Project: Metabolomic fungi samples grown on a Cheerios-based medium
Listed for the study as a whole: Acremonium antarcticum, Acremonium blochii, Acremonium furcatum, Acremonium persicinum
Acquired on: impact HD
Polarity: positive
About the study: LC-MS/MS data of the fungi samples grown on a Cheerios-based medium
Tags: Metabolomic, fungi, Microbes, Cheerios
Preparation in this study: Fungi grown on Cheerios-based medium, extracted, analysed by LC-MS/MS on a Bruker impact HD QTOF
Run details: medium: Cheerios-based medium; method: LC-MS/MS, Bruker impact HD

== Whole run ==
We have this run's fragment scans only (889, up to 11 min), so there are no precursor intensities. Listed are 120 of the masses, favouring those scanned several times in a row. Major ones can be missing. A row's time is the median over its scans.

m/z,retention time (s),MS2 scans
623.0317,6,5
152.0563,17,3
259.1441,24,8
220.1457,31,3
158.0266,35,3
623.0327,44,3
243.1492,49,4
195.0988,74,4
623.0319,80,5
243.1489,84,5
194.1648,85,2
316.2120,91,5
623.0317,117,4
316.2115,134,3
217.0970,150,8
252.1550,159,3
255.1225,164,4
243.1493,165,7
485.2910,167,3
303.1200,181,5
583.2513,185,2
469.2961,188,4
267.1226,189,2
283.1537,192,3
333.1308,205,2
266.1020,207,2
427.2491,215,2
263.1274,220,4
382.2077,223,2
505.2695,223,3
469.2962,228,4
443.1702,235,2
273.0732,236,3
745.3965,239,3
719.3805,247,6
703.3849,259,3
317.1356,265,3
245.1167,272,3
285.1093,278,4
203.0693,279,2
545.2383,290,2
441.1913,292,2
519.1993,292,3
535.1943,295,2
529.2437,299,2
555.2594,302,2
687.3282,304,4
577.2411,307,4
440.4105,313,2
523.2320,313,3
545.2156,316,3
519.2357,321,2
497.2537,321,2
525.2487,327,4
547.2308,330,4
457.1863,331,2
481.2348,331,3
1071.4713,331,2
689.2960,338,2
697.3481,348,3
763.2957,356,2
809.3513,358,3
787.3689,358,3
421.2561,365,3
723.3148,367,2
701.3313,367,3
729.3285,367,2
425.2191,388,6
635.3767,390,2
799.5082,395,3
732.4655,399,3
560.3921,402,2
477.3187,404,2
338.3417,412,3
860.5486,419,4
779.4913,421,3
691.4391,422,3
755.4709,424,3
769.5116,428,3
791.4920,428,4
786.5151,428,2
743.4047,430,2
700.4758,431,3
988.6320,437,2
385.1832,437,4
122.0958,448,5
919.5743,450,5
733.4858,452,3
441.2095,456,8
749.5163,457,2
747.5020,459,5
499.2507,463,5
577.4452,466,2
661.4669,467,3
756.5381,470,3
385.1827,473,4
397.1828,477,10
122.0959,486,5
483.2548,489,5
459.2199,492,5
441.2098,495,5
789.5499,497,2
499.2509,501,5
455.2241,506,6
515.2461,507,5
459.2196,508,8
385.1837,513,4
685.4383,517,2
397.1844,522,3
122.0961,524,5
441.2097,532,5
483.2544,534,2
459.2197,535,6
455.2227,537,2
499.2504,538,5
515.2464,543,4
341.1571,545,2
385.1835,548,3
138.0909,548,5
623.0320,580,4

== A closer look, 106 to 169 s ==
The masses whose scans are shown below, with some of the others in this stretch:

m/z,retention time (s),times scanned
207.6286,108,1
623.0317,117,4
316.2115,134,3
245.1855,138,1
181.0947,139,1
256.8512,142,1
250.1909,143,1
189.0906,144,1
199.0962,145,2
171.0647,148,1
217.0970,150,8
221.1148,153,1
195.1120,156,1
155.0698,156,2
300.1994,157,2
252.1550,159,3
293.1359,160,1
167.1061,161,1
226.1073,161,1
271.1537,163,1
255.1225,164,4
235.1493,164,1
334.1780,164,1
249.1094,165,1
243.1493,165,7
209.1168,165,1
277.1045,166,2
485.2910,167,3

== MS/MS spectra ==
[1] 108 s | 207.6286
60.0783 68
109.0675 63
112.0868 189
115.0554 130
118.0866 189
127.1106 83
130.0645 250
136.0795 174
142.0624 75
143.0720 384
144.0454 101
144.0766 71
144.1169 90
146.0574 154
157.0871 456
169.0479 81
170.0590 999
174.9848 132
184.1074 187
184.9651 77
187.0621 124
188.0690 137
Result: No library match. No confident formula.

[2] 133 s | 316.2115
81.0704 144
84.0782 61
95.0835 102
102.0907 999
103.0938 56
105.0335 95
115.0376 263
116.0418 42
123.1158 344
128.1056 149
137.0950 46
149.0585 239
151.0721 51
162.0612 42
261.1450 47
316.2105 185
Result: Likely formula C16H29NO5 ([M+H]+, ion C16H30NO5+). Estimated probability 0.88. Class: Fatty Acyls.
Peak formulas, by exact mass: m/z 316.2105 C16H30NO5+ (precursor); m/z 149.0585 C9H9O2+; m/z 137.0950 C9H13O+; m/z 123.1158 C9H15+; m/z 105.0335 C7H5O+; m/z 102.0907 C5H12NO+; m/z 81.0704 C6H9+
Ranked candidates for C16H29NO5 [M+H]+: COC(=O)CCC(=O)OCCN1C(C)(C)CC(O)CC1(C)C, p=21%; COC(=O)CCC(=O)OC1CC(C)(C)N(CCO)C(C)(C)C1 (in silico), p=6%; something else, p=73%

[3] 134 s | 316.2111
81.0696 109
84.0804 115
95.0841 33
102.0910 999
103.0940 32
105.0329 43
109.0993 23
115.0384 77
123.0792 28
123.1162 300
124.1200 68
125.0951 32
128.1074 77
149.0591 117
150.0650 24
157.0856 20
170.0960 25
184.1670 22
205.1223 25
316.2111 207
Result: Likely formula C16H29NO5 ([M+H]+, ion C16H30NO5+). Estimated probability 0.89. Class: Fatty Acyls.
Peak formulas, by exact mass: m/z 316.2111 C16H30NO5+ (precursor); m/z 149.0591 C9H9O2+; m/z 128.1074 C7H14NO+; m/z 123.1162 C9H15+; m/z 115.0384 C5H7O3+; m/z 105.0329 C7H5O+; m/z 102.0910 C5H12NO+; m/z 84.0804 C5H10N+; m/z 81.0696 C6H9+
Ranked candidates for C16H29NO5 [M+H]+: COC(=O)CCC(=O)OCCN1C(C)(C)CC(O)CC1(C)C, p=11%; CC1(C)CC(OC(=O)CCCC(=O)O)CC(C)(C)N1CCO (in silico), p=3%; COC(=O)CCC(=O)OC1CC(C)(C)N(CCO)C(C)(C)C1 (in silico), p=3%; something else, p=83%

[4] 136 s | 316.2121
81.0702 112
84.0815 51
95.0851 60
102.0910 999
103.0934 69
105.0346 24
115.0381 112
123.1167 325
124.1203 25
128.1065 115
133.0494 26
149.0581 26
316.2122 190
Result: Likely formula C16H29NO5 ([M+H]+, ion C16H30NO5+). Estimated probability 0.91. Class: Fatty Acyls.
Peak formulas, by exact mass: m/z 316.2122 C16H30NO5+ (precursor); m/z 128.1065 C7H14NO+; m/z 123.1167 C9H15+; m/z 115.0381 C5H7O3+; m/z 102.0910 C5H12NO+; m/z 95.0851 C7H11+; m/z 84.0815 C5H10N+; m/z 81.0702 C6H9+
Ranked candidates for C16H29NO5 [M+H]+: COC(=O)CCC(=O)OCCN1C(C)(C)CC(O)CC1(C)C, p=11%; CC1(C)CC(OC(=O)CCCC(=O)O)CC(C)(C)N1CCO (in silico), p=3%; COC(=O)CCC(=O)OC1CC(C)(C)N(CCO)C(C)(C)C1 (in silico), p=3%; something else, p=83%

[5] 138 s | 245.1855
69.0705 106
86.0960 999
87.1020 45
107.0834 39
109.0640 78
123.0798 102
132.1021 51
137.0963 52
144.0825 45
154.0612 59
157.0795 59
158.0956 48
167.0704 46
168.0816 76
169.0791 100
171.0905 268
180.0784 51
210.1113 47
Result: Likely formula C12H24N2O3 ([M+H]+, ion C12H25N2O3+). Estimated probability 0.93. Class: Carboxylic acids and derivatives.
Peak formulas, by exact mass: m/z 137.0963 C9H13O+; m/z 132.1021 C6H14NO2+; m/z 123.0798 C8H11O+; m/z 109.0640 C7H9O+; m/z 86.0960 C5H12N+; m/z 69.0705 C5H9+
Ranked candidates for C12H24N2O3 [M+H]+: Leucylleucine, CC(C)CC(N)C(=O)NC(CC(C)C)C(=O)O, p=21%; H-Leu-Ile-OH, CCC(C)C(NC(=O)C(N)CC(C)C)C(=O)O, p=5%; H-Ile-Leu-OH, CCC(C)C(N)C(=O)NC(CC(C)C)C(=O)O, p=4%; something else, p=70%

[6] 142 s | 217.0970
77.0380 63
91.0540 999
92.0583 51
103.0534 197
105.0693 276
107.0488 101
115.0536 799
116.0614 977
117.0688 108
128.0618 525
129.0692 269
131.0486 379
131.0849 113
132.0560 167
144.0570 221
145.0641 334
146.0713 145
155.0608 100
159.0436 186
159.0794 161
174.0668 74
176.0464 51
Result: Ion formula C12H13N2O2+; adduct and structure open. Estimated probability 1.00.
Peak formulas, by exact mass: m/z 159.0794 C11H11O+ (loss of CH2N2O); m/z 159.0436 C10H7O2+ (loss of C2H6N2); m/z 155.0608 C10H7N2+ (loss of C2H6O2); m/z 146.0713 C10H10O+•; m/z 145.0641 C10H9O+ (loss of C2H4N2O); m/z 144.0570 C10H8O+•; m/z 132.0560 C9H8O+•; m/z 131.0849 C10H11+ (loss of C2H2N2O2); m/z 131.0486 C9H7O+ (loss of C3H6N2O); m/z 129.0692 C10H9+ (loss of C2H4N2O2); m/z 128.0618 C10H8+•; m/z 117.0688 C9H9+; m/z 116.0614 C9H8+•; m/z 115.0536 C9H7+; m/z 107.0488 C7H7O+; m/z 105.0693 C8H9+; m/z 103.0534 C8H7+; m/z 91.0540 C7H7+; m/z 77.0380 C6H5+

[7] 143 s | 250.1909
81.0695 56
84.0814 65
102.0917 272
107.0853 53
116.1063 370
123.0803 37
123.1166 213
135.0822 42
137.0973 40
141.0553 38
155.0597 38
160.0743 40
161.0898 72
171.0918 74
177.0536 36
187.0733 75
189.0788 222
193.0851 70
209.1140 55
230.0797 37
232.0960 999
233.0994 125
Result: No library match. No confident formula. Low-mass fragments fit 123.1166 C9H15+, 107.0853 C8H11+, 102.0917 C5H12NO+, 84.0814 C5H10N+, 81.0695 C6H9+.

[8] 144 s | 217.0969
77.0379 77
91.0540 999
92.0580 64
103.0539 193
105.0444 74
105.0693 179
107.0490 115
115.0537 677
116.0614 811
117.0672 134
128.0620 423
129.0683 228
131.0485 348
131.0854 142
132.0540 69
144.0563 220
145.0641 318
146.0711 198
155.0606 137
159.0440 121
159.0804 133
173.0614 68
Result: Likely formula C12H12N2O2 ([M+H]+, ion C12H13N2O2+). Estimated probability 0.85.
Peak formulas, by exact mass: m/z 159.0804 C11H11O+ (loss of CH2N2O); m/z 159.0440 C10H7O2+ (loss of C2H6N2); m/z 155.0606 C10H7N2+ (loss of C2H6O2); m/z 145.0641 C10H9O+ (loss of C2H4N2O); m/z 144.0563 C10H8O+•; m/z 131.0854 C10H11+ (loss of C2H2N2O2); m/z 131.0485 C9H7O+ (loss of C3H6N2O); m/z 128.0620 C10H8+•; m/z 116.0614 C9H8+•; m/z 115.0537 C9H7+; m/z 107.0490 C7H7O+; m/z 105.0693 C8H9+; m/z 105.0444 C6H5N2+; m/z 103.0539 C8H7+; m/z 91.0540 C7H7+; m/z 77.0379 C6H5+

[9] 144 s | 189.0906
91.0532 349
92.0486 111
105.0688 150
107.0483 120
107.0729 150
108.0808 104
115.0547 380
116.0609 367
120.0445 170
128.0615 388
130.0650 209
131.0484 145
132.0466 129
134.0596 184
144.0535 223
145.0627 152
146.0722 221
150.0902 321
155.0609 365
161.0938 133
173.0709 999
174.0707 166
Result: Best ion formula, uncertain: C12H13O2+. Some main peaks are unassigned, so the spectrum may be mixed.

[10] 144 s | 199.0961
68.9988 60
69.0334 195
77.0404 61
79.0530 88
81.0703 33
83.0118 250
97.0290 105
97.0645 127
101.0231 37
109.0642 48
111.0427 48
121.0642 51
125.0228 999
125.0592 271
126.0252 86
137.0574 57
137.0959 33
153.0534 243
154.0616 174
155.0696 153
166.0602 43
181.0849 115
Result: Likely formula C10H14O4 ([M+H]+, ion C10H15O4+). Estimated probability 0.98.
Peak formulas, by exact mass: m/z 181.0849 C10H13O3+ (loss of H2O); m/z 155.0696 C8H11O3+ (loss of C2H4O); m/z 154.0616 C8H10O3+•; m/z 153.0534 C8H9O3+ (loss of C2H6O); m/z 125.0592 C7H9O2+ (loss of C3H6O2); m/z 125.0228 C6H5O3+ (loss of C4H10O); m/z 121.0642 C8H9O+ (loss of C2H6O3); m/z 109.0642 C7H9O+ (loss of C3H6O3); m/z 97.0645 C6H9O+; m/z 97.0290 C5H5O2+; m/z 83.0118 C4H3O2+; m/z 69.0334 C4H5O+
Ranked candidates for C10H14O4 [M+H]+: Germicidin M, Cc1c(O)cc(C(C)C(C)O)oc1=O, p=21%; something else, p=79%

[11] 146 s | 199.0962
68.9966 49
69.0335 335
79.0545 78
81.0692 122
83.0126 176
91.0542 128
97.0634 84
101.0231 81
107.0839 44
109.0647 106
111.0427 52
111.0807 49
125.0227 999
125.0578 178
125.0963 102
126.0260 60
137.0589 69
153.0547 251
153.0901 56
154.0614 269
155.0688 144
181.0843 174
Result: Likely formula C10H14O4 ([M+H]+, ion C10H15O4+). Estimated probability 0.97.
Peak formulas, by exact mass: m/z 154.0614 C8H10O3+•; m/z 153.0901 C9H13O2+ (loss of CH2O2); m/z 153.0547 C8H9O3+ (loss of C2H6O); m/z 137.0589 C8H9O2+ (loss of C2H6O2); m/z 125.0963 C8H13O+ (loss of C2H2O3); m/z 125.0227 C6H5O3+ (loss of C4H10O); m/z 111.0807 C7H11O+ (loss of C3H4O3); m/z 109.0647 C7H9O+ (loss of C3H6O3); m/z 101.0231 C4H5O3+ (loss of C6H10O); m/z 91.0542 C7H7+; m/z 83.0126 C4H3O2+; m/z 81.0692 C6H9+; m/z 79.0545 C6H7+; m/z 69.0335 C4H5O+; m/z 68.9966 C3HO2+
Ranked candidates for C10H14O4 [M+H]+: Germicidin M, Cc1c(O)cc(C(C)C(C)O)oc1=O, p=21%; something else, p=79%

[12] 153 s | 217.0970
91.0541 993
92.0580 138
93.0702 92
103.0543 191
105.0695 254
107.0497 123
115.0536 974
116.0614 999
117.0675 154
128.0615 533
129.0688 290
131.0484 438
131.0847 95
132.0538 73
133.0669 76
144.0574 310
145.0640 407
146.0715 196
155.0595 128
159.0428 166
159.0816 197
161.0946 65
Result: Likely formula C12H12N2O2 ([M+H]+, ion C12H13N2O2+). Estimated probability 0.85.
Peak formulas, by exact mass: m/z 159.0428 C10H7O2+ (loss of C2H6N2); m/z 155.0595 C10H7N2+ (loss of C2H6O2); m/z 146.0715 C10H10O+•; m/z 145.0640 C10H9O+ (loss of C2H4N2O); m/z 144.0574 C10H8O+•; m/z 131.0847 C10H11+ (loss of C2H2N2O2); m/z 131.0484 C9H7O+ (loss of C3H6N2O); m/z 129.0688 C10H9+ (loss of C2H4N2O2); m/z 128.0615 C10H8+•; m/z 116.0614 C9H8+•; m/z 115.0536 C9H7+; m/z 107.0497 C7H7O+; m/z 105.0695 C8H9+; m/z 103.0543 C8H7+; m/z 93.0702 C7H9+; m/z 91.0541 C7H7+

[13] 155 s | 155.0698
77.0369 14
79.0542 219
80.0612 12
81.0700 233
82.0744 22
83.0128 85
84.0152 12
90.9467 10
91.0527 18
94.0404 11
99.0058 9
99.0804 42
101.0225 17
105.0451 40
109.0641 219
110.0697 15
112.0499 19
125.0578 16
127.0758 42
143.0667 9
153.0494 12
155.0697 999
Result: Likely formula C8H10O3 ([M+H]+, ion C8H11O3+). Estimated probability 0.98. Class: Pyrans.
Peak formulas, by exact mass: m/z 155.0697 C8H11O3+ (precursor); m/z 127.0758 C7H11O2+ (loss of CO); m/z 109.0641 C7H9O+ (loss of CH2O2); m/z 101.0225 C4H5O3+ (loss of C4H6); m/z 99.0804 C6H11O+ (loss of C2O2); m/z 83.0128 C4H3O2+ (loss of C4H8O); m/z 81.0700 C6H9+ (loss of C2H2O3); m/z 79.0542 C6H7+ (loss of C2H4O3)

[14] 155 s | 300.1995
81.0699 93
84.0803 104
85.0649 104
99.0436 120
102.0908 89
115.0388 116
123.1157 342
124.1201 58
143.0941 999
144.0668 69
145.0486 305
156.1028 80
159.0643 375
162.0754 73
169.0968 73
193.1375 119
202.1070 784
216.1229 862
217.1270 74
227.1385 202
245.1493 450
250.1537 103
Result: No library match. No confident formula. Low-mass fragments fit 123.1157 C9H15+, 85.0649 C5H9O+, 84.0803 C5H10N+, 81.0699 C6H9+.

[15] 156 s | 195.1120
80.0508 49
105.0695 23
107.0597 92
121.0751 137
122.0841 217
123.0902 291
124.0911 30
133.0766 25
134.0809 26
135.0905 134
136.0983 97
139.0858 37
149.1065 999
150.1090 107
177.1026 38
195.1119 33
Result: Likely formula C10H14N2O2 ([M+H]+, ion C10H15N2O2+). Estimated probability 0.96. Class: Diazines.
Peak formulas, by exact mass: m/z 195.1119 C10H15N2O2+ (precursor); m/z 149.1065 C9H13N2+ (loss of CH2O2); m/z 135.0905 C8H11N2+ (loss of C2H4O2); m/z 122.0841 C7H10N2+•; m/z 121.0751 C7H9N2+ (loss of C3H6O2); m/z 107.0597 C6H7N2+ (loss of C4H8O2)
Ranked candidates for C10H14N2O2 [M+H]+: 4-(5,6-dimethylpyrazin-2-yl)butanoic acid, Cc1ncc(CCCC(=O)O)nc1C, p=10%; Cc1cnc(C)c(CCCC(=O)O)n1 (in silico), p=7%; Cc1cnc(CCCC(=O)O)c(C)n1 (in silico), p=4%; something else, p=79%

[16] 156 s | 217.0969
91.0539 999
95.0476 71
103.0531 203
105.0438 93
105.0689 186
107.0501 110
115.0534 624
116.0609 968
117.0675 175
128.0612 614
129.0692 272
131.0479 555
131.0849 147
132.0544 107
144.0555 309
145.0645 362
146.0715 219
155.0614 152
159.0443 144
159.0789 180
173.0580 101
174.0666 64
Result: Likely formula C12H12N2O2 ([M+H]+, ion C12H13N2O2+). Estimated probability 0.85.
Peak formulas, by exact mass: m/z 159.0443 C10H7O2+ (loss of C2H6N2); m/z 146.0715 C10H10O+•; m/z 145.0645 C10H9O+ (loss of C2H4N2O); m/z 131.0849 C10H11+ (loss of C2H2N2O2); m/z 131.0479 C9H7O+ (loss of C3H6N2O); m/z 129.0692 C10H9+ (loss of C2H4N2O2); m/z 128.0612 C10H8+•; m/z 116.0609 C9H8+•; m/z 115.0534 C9H7+; m/z 105.0689 C8H9+; m/z 105.0438 C6H5N2+; m/z 103.0531 C8H7+; m/z 91.0539 C7H7+

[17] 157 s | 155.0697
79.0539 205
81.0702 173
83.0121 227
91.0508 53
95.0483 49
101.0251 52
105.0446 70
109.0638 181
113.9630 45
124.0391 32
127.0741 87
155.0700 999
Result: Likely formula C8H10O3 ([M+H]+, ion C8H11O3+). Estimated probability 0.99. Class: Pyrans.
Peak formulas, by exact mass: m/z 155.0700 C8H11O3+ (precursor); m/z 127.0741 C7H11O2+ (loss of CO); m/z 109.0638 C7H9O+ (loss of CH2O2); m/z 95.0483 C6H7O+ (loss of C2H4O2); m/z 83.0121 C4H3O2+ (loss of C4H8O); m/z 81.0702 C6H9+ (loss of C2H2O3); m/z 79.0539 C6H7+ (loss of C2H4O3)

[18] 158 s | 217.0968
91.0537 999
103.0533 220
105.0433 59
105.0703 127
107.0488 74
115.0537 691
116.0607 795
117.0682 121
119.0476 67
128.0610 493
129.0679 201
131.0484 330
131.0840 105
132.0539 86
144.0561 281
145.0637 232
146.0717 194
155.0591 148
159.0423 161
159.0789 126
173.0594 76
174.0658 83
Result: Likely formula C12H12N2O2 ([M+H]+, ion C12H13N2O2+). Estimated probability 0.85.
Peak formulas, by exact mass: m/z 173.0594 C11H9O2+ (loss of CH4N2); m/z 155.0591 C10H7N2+ (loss of C2H6O2); m/z 146.0717 C10H10O+•; m/z 145.0637 C10H9O+ (loss of C2H4N2O); m/z 144.0561 C10H8O+•; m/z 131.0484 C9H7O+ (loss of C3H6N2O); m/z 128.0610 C10H8+•; m/z 115.0537 C9H7+; m/z 107.0488 C7H7O+; m/z 105.0703 C8H9+; m/z 103.0533 C8H7+; m/z 91.0537 C7H7+

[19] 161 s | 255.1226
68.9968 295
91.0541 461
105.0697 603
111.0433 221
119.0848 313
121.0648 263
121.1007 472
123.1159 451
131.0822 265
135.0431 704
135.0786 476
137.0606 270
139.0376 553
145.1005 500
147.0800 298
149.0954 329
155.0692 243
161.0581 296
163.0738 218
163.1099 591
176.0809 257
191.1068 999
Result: Likely formula C13H18O5 ([M+H]+, ion C13H19O5+). Estimated probability 0.80.
Peak formulas, by exact mass: m/z 191.1068 C12H15O2+ (loss of CH2O2 + H2O); m/z 155.0692 C8H11O3+; m/z 149.0954 C10H13O+; m/z 147.0800 C10H11O+; m/z 145.1005 C11H13+; m/z 139.0376 C7H7O3+; m/z 135.0431 C8H7O2+; m/z 123.1159 C9H15+; m/z 121.1007 C9H13+; m/z 121.0648 C8H9O+; m/z 119.0848 C9H11+; m/z 111.0433 C6H7O2+; m/z 105.0697 C8H9+; m/z 91.0541 C7H7+; m/z 68.9968 C3HO2+

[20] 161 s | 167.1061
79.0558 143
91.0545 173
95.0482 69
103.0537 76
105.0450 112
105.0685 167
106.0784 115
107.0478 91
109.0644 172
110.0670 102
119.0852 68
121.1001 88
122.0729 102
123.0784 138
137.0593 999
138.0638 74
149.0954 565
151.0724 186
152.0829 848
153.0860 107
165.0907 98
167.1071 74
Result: Likely formula C10H14O2 ([M+H]+, ion C10H15O2+). Estimated probability 0.92.
Peak formulas, by exact mass: m/z 167.1071 C10H15O2+ (precursor); m/z 152.0829 C9H12O2+•; m/z 149.0954 C10H13O+ (loss of H2O); m/z 137.0593 C8H9O2+ (loss of C2H6); m/z 122.0729 C8H10O+•; m/z 121.1001 C9H13+ (loss of CH2O2); m/z 119.0852 C9H11+ (loss of CH4O2); m/z 109.0644 C7H9O+ (loss of C3H6O); m/z 103.0537 C8H7+; m/z 95.0482 C6H7O+ (loss of C4H8O); m/z 91.0545 C7H7+ (loss of C3H8O2)
Ranked candidates for C10H14O2 [M+H]+: Camphorquinone, CC12CCC(C(=O)C1=O)C2(C)C, p=13%; 6-Oxocamphor, CC12C(=O)CC(CC1=O)C2(C)C, p=4%; something else, p=83%

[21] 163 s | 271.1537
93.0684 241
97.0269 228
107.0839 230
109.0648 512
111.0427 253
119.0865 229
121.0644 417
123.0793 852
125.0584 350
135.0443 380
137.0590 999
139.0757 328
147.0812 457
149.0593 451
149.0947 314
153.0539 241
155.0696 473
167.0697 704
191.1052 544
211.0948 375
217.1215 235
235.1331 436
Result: Likely formula C14H22O5 ([M+H]+, ion C14H23O5+). Estimated probability 0.92.
Peak formulas, by exact mass: m/z 235.1331 C14H19O3+ (loss of 2 H2O); m/z 217.1215 C14H17O2+ (loss of 3 H2O); m/z 211.0948 C11H15O4+ (loss of C3H8O); m/z 191.1052 C12H15O2+; m/z 167.0697 C9H11O3+; m/z 155.0696 C8H11O3+; m/z 153.0539 C8H9O3+; m/z 149.0593 C9H9O2+; m/z 139.0757 C8H11O2+; m/z 137.0590 C8H9O2+; m/z 135.0443 C8H7O2+; m/z 123.0793 C8H11O+; m/z 121.0644 C8H9O+; m/z 109.0648 C7H9O+

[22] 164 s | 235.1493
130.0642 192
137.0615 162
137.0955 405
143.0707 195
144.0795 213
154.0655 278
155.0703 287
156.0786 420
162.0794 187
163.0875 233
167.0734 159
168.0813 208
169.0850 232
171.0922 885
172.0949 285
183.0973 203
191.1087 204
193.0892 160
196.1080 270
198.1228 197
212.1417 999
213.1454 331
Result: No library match. No confident formula.

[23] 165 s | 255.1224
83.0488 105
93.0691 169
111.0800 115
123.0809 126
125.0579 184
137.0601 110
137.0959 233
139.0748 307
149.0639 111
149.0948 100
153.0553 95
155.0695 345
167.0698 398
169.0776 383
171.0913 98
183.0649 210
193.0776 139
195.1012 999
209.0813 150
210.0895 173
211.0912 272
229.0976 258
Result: Ion formula C13H19O5+; adduct and structure open. Estimated probability 0.97.
Peak formulas, by exact mass: m/z 209.0813 C11H13O4+ (loss of C2H6O); m/z 195.1012 C11H15O3+ (loss of C2H4O2); m/z 183.0649 C9H11O4+ (loss of C4H8O); m/z 167.0698 C9H11O3+ (loss of C4H8O2); m/z 155.0695 C8H11O3+; m/z 149.0948 C10H13O+; m/z 139.0748 C8H11O2+; m/z 137.0959 C9H13O+; m/z 137.0601 C8H9O2+; m/z 123.0809 C8H11O+; m/z 111.0800 C7H11O+; m/z 93.0691 C7H9+; m/z 83.0488 C5H7O+

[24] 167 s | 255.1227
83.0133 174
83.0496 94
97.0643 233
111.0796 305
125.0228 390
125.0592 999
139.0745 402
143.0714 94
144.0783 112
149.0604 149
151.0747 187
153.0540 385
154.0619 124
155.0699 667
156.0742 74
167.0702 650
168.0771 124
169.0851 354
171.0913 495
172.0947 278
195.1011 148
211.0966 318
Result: Likely formula C13H18O5 ([M+H]+, ion C13H19O5+). Estimated probability 0.99.
Peak formulas, by exact mass: m/z 211.0966 C11H15O4+ (loss of C2H4O); m/z 195.1011 C11H15O3+ (loss of C2H4O2); m/z 169.0851 C9H13O3+ (loss of C4H6O2); m/z 168.0771 C9H12O3+•; m/z 167.0702 C9H11O3+ (loss of C4H8O2); m/z 155.0699 C8H11O3+; m/z 154.0619 C8H10O3+•; m/z 153.0540 C8H9O3+; m/z 151.0747 C9H11O2+; m/z 139.0745 C8H11O2+; m/z 125.0592 C7H9O2+; m/z 125.0228 C6H5O3+; m/z 111.0796 C7H11O+; m/z 97.0643 C6H9O+; m/z 83.0496 C5H7O+; m/z 83.0133 C4H3O2+

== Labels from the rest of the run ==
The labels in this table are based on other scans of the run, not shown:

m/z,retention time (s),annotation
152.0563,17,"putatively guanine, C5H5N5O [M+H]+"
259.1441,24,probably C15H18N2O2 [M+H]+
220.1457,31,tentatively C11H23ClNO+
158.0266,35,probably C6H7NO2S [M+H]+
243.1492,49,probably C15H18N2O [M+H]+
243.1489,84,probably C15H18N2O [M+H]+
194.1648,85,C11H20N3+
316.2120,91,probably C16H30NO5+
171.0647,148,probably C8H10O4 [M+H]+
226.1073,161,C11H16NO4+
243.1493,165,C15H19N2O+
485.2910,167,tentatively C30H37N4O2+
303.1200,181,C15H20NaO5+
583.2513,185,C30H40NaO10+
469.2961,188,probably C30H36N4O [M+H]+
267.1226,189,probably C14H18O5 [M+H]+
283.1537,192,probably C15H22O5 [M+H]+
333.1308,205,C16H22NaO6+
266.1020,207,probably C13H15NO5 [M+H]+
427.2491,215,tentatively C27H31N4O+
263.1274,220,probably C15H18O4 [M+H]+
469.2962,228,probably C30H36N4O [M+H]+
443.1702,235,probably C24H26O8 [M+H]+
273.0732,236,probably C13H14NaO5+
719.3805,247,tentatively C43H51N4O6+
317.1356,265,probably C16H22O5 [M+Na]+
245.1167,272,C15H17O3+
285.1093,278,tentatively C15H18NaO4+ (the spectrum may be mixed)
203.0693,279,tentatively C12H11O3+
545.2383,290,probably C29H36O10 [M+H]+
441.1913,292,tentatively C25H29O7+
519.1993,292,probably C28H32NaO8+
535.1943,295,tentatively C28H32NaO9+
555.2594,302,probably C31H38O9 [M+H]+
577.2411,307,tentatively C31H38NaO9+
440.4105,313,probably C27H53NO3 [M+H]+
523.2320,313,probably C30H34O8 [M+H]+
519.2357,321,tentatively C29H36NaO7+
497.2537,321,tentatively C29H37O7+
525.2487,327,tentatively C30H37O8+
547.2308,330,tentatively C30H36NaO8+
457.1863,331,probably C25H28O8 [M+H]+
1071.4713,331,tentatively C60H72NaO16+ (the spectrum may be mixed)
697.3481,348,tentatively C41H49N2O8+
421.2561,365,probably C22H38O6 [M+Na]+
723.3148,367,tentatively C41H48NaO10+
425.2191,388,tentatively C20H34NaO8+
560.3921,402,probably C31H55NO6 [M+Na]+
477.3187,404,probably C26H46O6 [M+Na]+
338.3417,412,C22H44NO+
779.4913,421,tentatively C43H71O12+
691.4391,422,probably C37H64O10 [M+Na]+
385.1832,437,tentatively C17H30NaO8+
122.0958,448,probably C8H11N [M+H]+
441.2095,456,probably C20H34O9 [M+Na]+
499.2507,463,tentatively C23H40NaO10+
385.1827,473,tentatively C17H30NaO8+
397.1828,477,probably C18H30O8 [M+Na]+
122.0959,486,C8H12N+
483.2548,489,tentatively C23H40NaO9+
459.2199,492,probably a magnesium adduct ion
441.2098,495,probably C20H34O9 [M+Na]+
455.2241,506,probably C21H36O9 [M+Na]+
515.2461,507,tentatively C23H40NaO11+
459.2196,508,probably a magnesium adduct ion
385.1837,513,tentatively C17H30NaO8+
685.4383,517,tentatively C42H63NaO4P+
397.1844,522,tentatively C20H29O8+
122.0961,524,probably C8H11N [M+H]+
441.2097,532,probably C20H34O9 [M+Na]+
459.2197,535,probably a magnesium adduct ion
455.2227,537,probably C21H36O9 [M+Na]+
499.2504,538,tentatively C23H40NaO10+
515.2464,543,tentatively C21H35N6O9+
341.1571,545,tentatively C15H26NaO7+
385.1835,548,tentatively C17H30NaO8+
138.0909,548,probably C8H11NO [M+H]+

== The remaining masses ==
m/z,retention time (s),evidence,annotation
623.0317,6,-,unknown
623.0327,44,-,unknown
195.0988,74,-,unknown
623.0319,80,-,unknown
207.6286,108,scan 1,unknown
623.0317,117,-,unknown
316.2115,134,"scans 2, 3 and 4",probably C16H29NO5 [M+H]+
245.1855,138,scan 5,probably C12H24N2O3 [M+H]+
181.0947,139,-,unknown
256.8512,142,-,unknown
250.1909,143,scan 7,unknown
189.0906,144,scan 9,tentatively C12H13O2+ (the spectrum may be mixed)
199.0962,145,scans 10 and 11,probably C10H14O4 [M+H]+
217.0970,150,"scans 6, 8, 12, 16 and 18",probably C12H12N2O2 [M+H]+
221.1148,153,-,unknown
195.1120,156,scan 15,probably C10H14N2O2 [M+H]+
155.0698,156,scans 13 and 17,probably C8H10O3 [M+H]+
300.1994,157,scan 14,unknown
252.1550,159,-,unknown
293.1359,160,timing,probably [M+Na]+ of the molecule that gives 271.1537 (C14H22O5)
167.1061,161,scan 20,probably C10H14O2 [M+H]+
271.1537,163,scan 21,probably C14H22O5 [M+H]+
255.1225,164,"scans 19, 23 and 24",probably C13H18O5 [M+H]+
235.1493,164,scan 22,unknown
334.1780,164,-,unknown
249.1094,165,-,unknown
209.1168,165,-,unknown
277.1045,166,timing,probably [M+Na]+ of the molecule that gives 255.1225 (C13H18O5)
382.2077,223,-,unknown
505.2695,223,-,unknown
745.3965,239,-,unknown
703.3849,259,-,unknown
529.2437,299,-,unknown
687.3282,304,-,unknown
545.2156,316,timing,probably [M+Na]+ of the molecule that gives 523.2320 (C30H34O8)
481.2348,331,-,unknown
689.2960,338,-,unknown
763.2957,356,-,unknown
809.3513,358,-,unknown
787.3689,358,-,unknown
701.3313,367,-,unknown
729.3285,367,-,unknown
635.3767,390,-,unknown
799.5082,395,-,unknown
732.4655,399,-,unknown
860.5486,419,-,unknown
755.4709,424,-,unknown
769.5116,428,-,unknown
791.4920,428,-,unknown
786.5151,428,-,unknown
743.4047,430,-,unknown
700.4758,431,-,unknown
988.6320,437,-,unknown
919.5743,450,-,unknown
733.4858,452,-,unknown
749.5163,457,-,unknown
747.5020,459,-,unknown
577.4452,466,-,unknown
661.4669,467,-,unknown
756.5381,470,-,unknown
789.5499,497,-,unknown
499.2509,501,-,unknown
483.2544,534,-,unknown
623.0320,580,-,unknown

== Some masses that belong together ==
- At 163 s, 2 masses probably come from one molecule, C14H22O5: 271.1537 [M+H]+ and 293.1359 [M+Na]+.
- At 164 s, 2 masses probably come from one molecule, C13H18O5: 255.1225 [M+H]+ and 277.1045 [M+Na]+.
- At 313 s, 2 masses probably come from one molecule, C30H34O8: 523.2320 [M+H]+ and 545.2156 [M+Na]+.